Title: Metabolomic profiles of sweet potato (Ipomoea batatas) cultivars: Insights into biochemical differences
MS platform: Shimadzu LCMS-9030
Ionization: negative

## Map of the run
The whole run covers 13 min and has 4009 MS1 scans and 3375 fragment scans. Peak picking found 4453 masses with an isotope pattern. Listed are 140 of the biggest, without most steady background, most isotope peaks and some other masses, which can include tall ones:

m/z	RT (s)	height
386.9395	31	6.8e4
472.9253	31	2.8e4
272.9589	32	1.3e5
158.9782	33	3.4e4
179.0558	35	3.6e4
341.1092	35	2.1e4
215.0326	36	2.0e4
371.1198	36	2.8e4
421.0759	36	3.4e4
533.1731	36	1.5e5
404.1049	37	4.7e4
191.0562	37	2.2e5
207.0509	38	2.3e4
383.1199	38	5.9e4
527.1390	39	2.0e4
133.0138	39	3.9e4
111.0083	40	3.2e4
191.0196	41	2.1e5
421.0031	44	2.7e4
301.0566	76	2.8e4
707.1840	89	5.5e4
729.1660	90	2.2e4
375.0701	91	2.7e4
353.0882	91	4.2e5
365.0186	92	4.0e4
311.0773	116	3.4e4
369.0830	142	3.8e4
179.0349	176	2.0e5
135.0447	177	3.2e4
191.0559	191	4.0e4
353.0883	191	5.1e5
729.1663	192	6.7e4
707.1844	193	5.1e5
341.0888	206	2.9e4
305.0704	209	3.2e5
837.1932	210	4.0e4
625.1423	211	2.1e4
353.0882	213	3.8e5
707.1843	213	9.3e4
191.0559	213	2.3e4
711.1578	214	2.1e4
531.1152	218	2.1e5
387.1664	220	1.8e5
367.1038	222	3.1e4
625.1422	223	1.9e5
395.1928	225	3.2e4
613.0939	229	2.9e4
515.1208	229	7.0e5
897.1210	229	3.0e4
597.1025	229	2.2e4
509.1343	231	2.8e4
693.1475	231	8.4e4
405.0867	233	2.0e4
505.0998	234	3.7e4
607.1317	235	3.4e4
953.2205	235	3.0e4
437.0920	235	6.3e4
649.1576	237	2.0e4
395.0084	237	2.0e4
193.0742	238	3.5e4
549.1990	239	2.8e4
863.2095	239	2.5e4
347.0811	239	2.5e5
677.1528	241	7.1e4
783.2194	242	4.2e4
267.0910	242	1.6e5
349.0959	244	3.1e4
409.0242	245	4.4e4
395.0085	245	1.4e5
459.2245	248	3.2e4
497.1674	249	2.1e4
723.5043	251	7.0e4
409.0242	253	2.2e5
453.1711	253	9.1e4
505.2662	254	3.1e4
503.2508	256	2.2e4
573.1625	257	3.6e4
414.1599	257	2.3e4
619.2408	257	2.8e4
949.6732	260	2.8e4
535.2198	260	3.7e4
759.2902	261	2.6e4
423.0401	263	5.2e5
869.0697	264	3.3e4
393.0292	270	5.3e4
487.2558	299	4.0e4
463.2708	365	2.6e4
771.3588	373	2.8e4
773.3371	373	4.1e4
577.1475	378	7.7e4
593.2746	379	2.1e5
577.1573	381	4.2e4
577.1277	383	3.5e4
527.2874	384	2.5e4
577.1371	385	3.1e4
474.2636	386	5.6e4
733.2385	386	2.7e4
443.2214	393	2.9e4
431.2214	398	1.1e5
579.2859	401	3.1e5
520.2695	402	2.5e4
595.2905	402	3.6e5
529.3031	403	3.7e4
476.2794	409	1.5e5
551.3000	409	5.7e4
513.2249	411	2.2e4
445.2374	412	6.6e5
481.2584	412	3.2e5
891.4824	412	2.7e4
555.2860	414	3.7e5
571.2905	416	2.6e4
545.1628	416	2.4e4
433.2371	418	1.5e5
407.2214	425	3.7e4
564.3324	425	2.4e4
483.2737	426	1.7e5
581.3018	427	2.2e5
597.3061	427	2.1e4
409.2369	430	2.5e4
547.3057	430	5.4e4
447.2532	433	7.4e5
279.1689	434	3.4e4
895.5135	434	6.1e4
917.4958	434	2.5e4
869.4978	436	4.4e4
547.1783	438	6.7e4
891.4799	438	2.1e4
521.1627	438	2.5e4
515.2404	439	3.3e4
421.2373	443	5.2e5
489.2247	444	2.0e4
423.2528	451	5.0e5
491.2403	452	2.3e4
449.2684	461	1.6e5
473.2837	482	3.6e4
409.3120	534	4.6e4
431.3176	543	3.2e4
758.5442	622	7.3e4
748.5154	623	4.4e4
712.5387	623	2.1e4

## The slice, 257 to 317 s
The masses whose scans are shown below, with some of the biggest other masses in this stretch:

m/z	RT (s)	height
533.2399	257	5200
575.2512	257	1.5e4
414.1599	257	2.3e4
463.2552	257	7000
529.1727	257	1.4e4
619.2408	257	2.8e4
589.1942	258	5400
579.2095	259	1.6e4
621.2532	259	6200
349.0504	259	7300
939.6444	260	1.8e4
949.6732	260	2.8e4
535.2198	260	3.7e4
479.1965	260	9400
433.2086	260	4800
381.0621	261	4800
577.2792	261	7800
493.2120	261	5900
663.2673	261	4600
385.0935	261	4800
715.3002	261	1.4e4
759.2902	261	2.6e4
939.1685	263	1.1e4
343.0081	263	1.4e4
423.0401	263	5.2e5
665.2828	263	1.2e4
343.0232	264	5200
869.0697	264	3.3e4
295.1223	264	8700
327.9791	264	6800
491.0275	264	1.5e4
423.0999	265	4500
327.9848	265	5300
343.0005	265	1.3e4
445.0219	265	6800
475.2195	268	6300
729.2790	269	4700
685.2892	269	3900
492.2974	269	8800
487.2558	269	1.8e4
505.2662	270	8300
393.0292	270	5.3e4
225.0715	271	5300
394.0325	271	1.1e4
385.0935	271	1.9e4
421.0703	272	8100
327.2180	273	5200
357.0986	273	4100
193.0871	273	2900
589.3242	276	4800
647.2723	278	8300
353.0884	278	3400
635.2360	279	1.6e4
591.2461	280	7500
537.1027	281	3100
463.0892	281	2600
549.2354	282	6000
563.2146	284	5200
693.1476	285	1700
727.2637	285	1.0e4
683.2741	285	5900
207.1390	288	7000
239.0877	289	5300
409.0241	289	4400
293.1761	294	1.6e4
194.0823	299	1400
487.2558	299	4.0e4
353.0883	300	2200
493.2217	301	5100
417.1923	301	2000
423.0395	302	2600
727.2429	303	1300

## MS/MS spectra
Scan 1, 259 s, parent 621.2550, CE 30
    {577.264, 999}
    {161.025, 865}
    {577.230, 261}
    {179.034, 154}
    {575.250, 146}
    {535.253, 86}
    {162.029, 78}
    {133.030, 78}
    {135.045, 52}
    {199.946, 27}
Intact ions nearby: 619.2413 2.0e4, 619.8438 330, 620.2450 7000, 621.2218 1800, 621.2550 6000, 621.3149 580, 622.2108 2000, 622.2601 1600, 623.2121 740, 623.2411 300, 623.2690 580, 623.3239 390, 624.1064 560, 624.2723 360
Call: Ion formula C31H41O13-; adduct and structure open. (p = 0.97)

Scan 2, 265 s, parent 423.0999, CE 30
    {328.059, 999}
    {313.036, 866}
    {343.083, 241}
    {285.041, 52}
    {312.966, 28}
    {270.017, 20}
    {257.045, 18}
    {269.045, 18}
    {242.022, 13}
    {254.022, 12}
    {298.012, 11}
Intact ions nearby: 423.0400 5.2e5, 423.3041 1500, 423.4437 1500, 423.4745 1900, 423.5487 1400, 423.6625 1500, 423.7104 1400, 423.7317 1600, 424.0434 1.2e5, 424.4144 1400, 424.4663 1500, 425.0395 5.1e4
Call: Ranked ion formulas (unconfirmed): C17H19N4O7S-, score 0.10. The spectrum may be mixed.

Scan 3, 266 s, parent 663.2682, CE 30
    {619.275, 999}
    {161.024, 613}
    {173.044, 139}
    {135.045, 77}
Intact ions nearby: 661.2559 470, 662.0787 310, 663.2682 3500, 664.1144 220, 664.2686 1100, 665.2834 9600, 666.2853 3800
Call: Precursor loses CO2 to 619.275. Likely formula C33H44O14 ([M-H]-, ion C33H43O14-). (p = 0.71)

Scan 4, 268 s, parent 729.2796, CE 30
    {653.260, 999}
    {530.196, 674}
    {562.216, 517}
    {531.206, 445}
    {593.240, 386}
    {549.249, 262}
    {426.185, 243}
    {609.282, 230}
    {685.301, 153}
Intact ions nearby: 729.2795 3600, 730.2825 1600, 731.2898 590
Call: Likely formula C38H42N4O11 ([M-H]-, ion C38H41N4O11-). (p = 0.80).
Candidates for C38H42N4O11 [M-H]-, with the chance of each: C=CC1=C(C)C(Cc2[nH]c(C3c4[nH]c(Cc5[nH]c(C=O)c(C)c5CCOC(=O)CC(=O)O)c(C)c4C(=O)C3C(=O)OC)c(CCC(=O)O)c2C)NC1=O (in silico) 0.17; not listed 0.83

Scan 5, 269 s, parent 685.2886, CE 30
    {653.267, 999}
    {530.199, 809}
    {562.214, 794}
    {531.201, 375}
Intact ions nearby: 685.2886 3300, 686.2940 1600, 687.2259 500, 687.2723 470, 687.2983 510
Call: Ion formula probably C37H41N4O9-. This scan alone may not settle the call.

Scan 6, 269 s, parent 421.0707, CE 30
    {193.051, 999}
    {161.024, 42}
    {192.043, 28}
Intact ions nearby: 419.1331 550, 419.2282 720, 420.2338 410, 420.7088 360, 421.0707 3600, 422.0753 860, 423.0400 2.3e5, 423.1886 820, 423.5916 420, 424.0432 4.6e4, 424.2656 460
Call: Ion formula C20H18ClO8-; adduct and structure open. This ion alone may not settle the call. (p = 0.98)

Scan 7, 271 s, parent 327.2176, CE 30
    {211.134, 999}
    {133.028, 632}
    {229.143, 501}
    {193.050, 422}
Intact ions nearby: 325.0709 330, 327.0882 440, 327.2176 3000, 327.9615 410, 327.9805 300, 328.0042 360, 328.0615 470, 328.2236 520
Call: Ion formula C18H31O5-; adduct and structure open. This scan alone may not settle the call.

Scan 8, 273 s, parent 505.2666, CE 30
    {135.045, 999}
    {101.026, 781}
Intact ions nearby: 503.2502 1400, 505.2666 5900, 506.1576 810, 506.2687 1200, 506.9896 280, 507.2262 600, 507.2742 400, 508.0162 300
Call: Ion formula probably C24H41O11-. This scan alone may not settle the call. (p = 0.75)

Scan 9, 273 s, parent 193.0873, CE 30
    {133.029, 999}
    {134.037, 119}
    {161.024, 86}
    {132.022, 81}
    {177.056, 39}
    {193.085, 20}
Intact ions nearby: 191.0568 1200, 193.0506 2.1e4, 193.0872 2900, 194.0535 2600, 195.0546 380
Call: Likely formula C11H14O3 ([M-H]-, ion C11H13O3-). (p = 0.78) The spectrum may be mixed.

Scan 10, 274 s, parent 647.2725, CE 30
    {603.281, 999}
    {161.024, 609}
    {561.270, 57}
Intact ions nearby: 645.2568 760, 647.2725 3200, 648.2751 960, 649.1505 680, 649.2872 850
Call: Precursor loses CO2 to 603.281. Likely formula C33H44O13 ([M-H]-, ion C33H43O13-). (p = 0.97)

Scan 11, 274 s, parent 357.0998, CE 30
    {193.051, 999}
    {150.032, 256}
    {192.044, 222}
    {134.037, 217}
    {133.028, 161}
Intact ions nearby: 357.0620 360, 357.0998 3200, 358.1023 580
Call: Likely formula C19H18O7 ([M-H]-, ion C19H17O7-). (p = 0.99)

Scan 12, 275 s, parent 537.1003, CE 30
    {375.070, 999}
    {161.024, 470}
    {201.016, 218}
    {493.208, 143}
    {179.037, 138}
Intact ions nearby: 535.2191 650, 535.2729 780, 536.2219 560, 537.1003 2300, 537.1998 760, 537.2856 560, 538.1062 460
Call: Ion formula probably C25H22NaO12-. This ion alone may not settle the call. (p = 0.64)

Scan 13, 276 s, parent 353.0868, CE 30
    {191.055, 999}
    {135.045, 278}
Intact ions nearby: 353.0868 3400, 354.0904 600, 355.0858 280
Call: Likely Chlorogenic Acid, O=C(C=Cc1ccc(O)c(O)c1)OC1CC(O)(C(=O)O)CC(O)C1O (C16H18O9, [M-H]-). (p = 0.87). Class: Organooxygen compounds.
Candidates for C16H18O9 [M-H]-, with the chance of each: Chlorogenic Acid, O=C(C=Cc1ccc(O)c(O)c1)OC1CC(O)(C(=O)O)CC(O)C1O 0.87; not listed 0.13

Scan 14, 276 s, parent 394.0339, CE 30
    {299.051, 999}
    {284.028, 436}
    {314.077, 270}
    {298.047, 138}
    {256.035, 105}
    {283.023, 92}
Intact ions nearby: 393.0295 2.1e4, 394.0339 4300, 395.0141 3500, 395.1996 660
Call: Ion formula probably C17H13O9S-. What was isolated is the M+1 isotope of that ion.

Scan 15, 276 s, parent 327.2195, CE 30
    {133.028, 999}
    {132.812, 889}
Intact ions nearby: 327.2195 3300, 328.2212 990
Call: Tentatively the lipid FA 18:2;O3 (C18H32O5, [M-H]-). This scan alone may not settle the call. (p = 0.67)

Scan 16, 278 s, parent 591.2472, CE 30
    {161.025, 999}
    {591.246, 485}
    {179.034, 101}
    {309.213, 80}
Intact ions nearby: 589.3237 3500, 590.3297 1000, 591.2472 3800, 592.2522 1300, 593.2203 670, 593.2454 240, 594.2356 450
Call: Likely formula C30H40O12 ([M-H]-, ion C30H39O12-). This scan alone may not settle the call. (p = 0.89)

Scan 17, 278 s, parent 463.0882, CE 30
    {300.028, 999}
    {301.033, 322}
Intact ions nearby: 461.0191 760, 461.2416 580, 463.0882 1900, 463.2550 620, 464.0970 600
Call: [M-H]- of C21H20O12; probably Hyperoside, O=c1c(OC2OC(CO)C(O)C(O)C2O)c(-c2ccc(O)c(O)c2)oc2cc(O)cc(O)c12 or a near isomer. (p = 0.81). Class: Flavonoids.
Candidates for C21H20O12 [M-H]-, with the chance of each: Hyperoside, O=c1c(OC2OC(CO)C(O)C(O)C2O)c(-c2ccc(O)c(O)c2)oc2cc(O)cc(O)c12 0.28; Isoquercitroside, O=c1c(OC2OC(C(O)CO)C(O)C2O)c(-c2ccc(O)c(O)c2)oc2cc(O)cc(O)c12 0.09; not listed 0.63

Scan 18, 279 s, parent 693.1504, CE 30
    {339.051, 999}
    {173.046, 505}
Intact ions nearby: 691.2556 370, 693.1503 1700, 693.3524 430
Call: Likely formula C34H30O16 ([M-H]-, ion C34H29O16-). This scan alone may not settle the call. (p = 0.88)

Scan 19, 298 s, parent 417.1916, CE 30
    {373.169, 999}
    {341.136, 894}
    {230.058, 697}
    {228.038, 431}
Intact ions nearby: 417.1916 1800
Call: Ion formula C23H29O7-; adduct and structure open. This scan alone may not settle the call.

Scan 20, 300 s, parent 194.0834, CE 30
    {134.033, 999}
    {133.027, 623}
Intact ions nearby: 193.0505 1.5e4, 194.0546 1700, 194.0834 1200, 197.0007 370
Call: Likely formula C10H13NO3 ([M-H]-, ion C10H12NO3-). Some main peaks are unassigned, so the spectrum may be mixed. The spectrum may be mixed.

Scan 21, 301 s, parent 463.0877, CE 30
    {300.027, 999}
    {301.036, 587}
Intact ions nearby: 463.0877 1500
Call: [M-H]- of C21H20O12; probably Hyperoside, O=c1c(OC2OC(CO)C(O)C(O)C2O)c(-c2ccc(O)c(O)c2)oc2cc(O)cc(O)c12 or a near isomer. (p = 0.81). Class: Flavonoids.
Candidates for C21H20O12 [M-H]-, with the chance of each: Hyperoside, O=c1c(OC2OC(CO)C(O)C(O)C2O)c(-c2ccc(O)c(O)c2)oc2cc(O)cc(O)c12 0.28; Isoquercitroside, O=c1c(OC2OC(C(O)CO)C(O)C2O)c(-c2ccc(O)c(O)c2)oc2cc(O)cc(O)c12 0.09; not listed 0.63

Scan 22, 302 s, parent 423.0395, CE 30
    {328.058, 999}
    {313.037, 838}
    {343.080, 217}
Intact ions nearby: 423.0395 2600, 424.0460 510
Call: Likely formula C18H16O10S ([M-H]-, ion C18H15O10S-).

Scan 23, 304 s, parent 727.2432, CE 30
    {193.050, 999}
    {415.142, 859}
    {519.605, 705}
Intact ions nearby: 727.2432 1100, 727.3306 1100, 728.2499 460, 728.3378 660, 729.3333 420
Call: Ion formula probably C40H39O13-. This scan alone may not settle the call.

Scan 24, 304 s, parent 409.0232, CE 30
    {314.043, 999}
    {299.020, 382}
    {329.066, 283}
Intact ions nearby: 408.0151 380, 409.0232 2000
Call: Precursor loses SO3 to 329.066. Likely formula C17H14O10S ([M-H]-, ion C17H13O10S-). (p = 0.99) Class: Flavonoids.

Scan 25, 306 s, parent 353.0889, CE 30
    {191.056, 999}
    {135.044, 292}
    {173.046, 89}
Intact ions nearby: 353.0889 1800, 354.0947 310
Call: Likely Chlorogenic Acid, O=C(C=Cc1ccc(O)c(O)c1)OC1CC(O)(C(=O)O)CC(O)C1O (C16H18O9, [M-H]-). (p = 0.87). Class: Organooxygen compounds.
Candidates for C16H18O9 [M-H]-, with the chance of each: Chlorogenic Acid, O=C(C=Cc1ccc(O)c(O)c1)OC1CC(O)(C(=O)O)CC(O)C1O 0.87; not listed 0.13

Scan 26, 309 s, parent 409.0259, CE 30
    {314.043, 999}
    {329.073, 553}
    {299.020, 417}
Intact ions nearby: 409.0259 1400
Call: Likely formula C17H14O10S ([M-H]-, ion C17H13O10S-). (p = 0.99) Class: Flavonoids.

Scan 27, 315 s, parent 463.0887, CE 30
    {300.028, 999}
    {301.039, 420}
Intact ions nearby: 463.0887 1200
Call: [M-H]- of C21H20O12; probably Hyperoside, O=c1c(OC2OC(CO)C(O)C(O)C2O)c(-c2ccc(O)c(O)c2)oc2cc(O)cc(O)c12 or a near isomer. (p = 0.81). Class: Flavonoids.
Candidates for C21H20O12 [M-H]-, with the chance of each: Hyperoside, O=c1c(OC2OC(CO)C(O)C(O)C2O)c(-c2ccc(O)c(O)c2)oc2cc(O)cc(O)c12 0.28; Isoquercitroside, O=c1c(OC2OC(C(O)CO)C(O)C2O)c(-c2ccc(O)c(O)c2)oc2cc(O)cc(O)c12 0.09; not listed 0.63

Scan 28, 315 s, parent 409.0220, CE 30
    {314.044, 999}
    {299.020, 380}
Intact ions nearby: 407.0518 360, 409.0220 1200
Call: Likely formula C17H14O10S ([M-H]-, ion C17H13O10S-).

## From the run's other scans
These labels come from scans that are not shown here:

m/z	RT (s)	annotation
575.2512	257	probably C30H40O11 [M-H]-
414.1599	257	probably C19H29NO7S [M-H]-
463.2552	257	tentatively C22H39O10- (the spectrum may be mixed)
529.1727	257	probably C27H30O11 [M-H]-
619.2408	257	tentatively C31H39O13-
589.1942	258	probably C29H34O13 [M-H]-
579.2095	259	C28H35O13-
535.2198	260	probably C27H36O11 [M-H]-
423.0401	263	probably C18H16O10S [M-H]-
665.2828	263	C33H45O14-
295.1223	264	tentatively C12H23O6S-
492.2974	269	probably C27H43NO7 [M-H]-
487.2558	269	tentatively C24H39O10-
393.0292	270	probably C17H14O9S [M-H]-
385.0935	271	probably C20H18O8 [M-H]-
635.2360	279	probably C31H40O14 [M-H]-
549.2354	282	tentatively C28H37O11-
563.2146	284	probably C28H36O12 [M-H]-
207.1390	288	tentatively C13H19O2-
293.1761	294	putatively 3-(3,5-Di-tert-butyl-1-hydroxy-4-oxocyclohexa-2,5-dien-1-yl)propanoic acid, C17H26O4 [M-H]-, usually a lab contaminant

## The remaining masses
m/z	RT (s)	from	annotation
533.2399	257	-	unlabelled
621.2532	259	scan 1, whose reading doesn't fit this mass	unlabelled
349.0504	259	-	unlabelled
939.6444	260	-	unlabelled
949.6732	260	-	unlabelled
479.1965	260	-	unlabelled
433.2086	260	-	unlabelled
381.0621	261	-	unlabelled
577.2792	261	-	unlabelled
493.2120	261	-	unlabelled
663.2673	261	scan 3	probably C33H44O14 [M-H]-
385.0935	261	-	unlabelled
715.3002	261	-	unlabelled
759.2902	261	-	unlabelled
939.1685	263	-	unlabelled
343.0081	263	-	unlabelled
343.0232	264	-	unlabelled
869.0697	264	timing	probably [2M+Na-2H]- of the molecule that gives 423.0401 (C18H16O10S)
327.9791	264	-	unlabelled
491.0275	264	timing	probably [M-H+HCOONa]- of the molecule that gives 423.0401 (C18H16O10S)
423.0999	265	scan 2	unlabelled
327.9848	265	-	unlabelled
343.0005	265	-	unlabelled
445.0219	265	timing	probably [M+Na-2H]- of the molecule that gives 423.0401 (C18H16O10S)
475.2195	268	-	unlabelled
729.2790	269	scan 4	probably C38H42N4O11 [M-H]-
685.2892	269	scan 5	tentatively C37H41N4O9-
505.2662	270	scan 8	tentatively C24H41O11-
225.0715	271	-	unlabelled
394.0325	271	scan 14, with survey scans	probably an isotope peak of 393.0292
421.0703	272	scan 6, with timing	probably [M+Cl]- of the molecule that gives 385.0935 (C20H18O8)
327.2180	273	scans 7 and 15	tentatively FA 18:2;O3, C18H32O5 [M-H]-
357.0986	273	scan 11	probably C19H18O7 [M-H]-
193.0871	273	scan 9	probably C11H14O3 [M-H]- (the spectrum may be mixed)
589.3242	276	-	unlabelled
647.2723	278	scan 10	probably C33H44O13 [M-H]-
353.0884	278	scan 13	likely Chlorogenic Acid, C16H18O9 [M-H]-
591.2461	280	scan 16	probably C30H40O12 [M-H]-
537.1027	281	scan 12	tentatively C25H22NaO12-
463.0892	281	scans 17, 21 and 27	likely Hyperoside or an isomer, C21H20O12 [M-H]-
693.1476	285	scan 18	probably C34H30O16 [M-H]-
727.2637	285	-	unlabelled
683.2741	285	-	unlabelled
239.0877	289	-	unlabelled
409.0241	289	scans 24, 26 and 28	probably C17H14O10S [M-H]-
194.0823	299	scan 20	probably C10H13NO3 [M-H]- (the spectrum may be mixed)
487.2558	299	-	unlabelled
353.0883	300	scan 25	likely Chlorogenic Acid, C16H18O9 [M-H]-
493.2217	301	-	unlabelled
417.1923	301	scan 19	probably C23H29O7-
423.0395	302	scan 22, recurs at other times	probably C18H16O10S [M-H]- (perhaps background, or a peak's tail)
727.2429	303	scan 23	tentatively C40H39O13-

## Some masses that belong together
- At 263 s, 4 masses probably come from one molecule, C18H16O10S: 423.0401 [M-H]-, 445.0219 [M+Na-2H]-, 491.0275 [M-H+HCOONa]- and 869.0697 [2M+Na-2H]-.
- At 271 s, 2 masses probably come from one molecule, C20H18O8: 385.0935 [M-H]- and 421.0703 [M+Cl]-.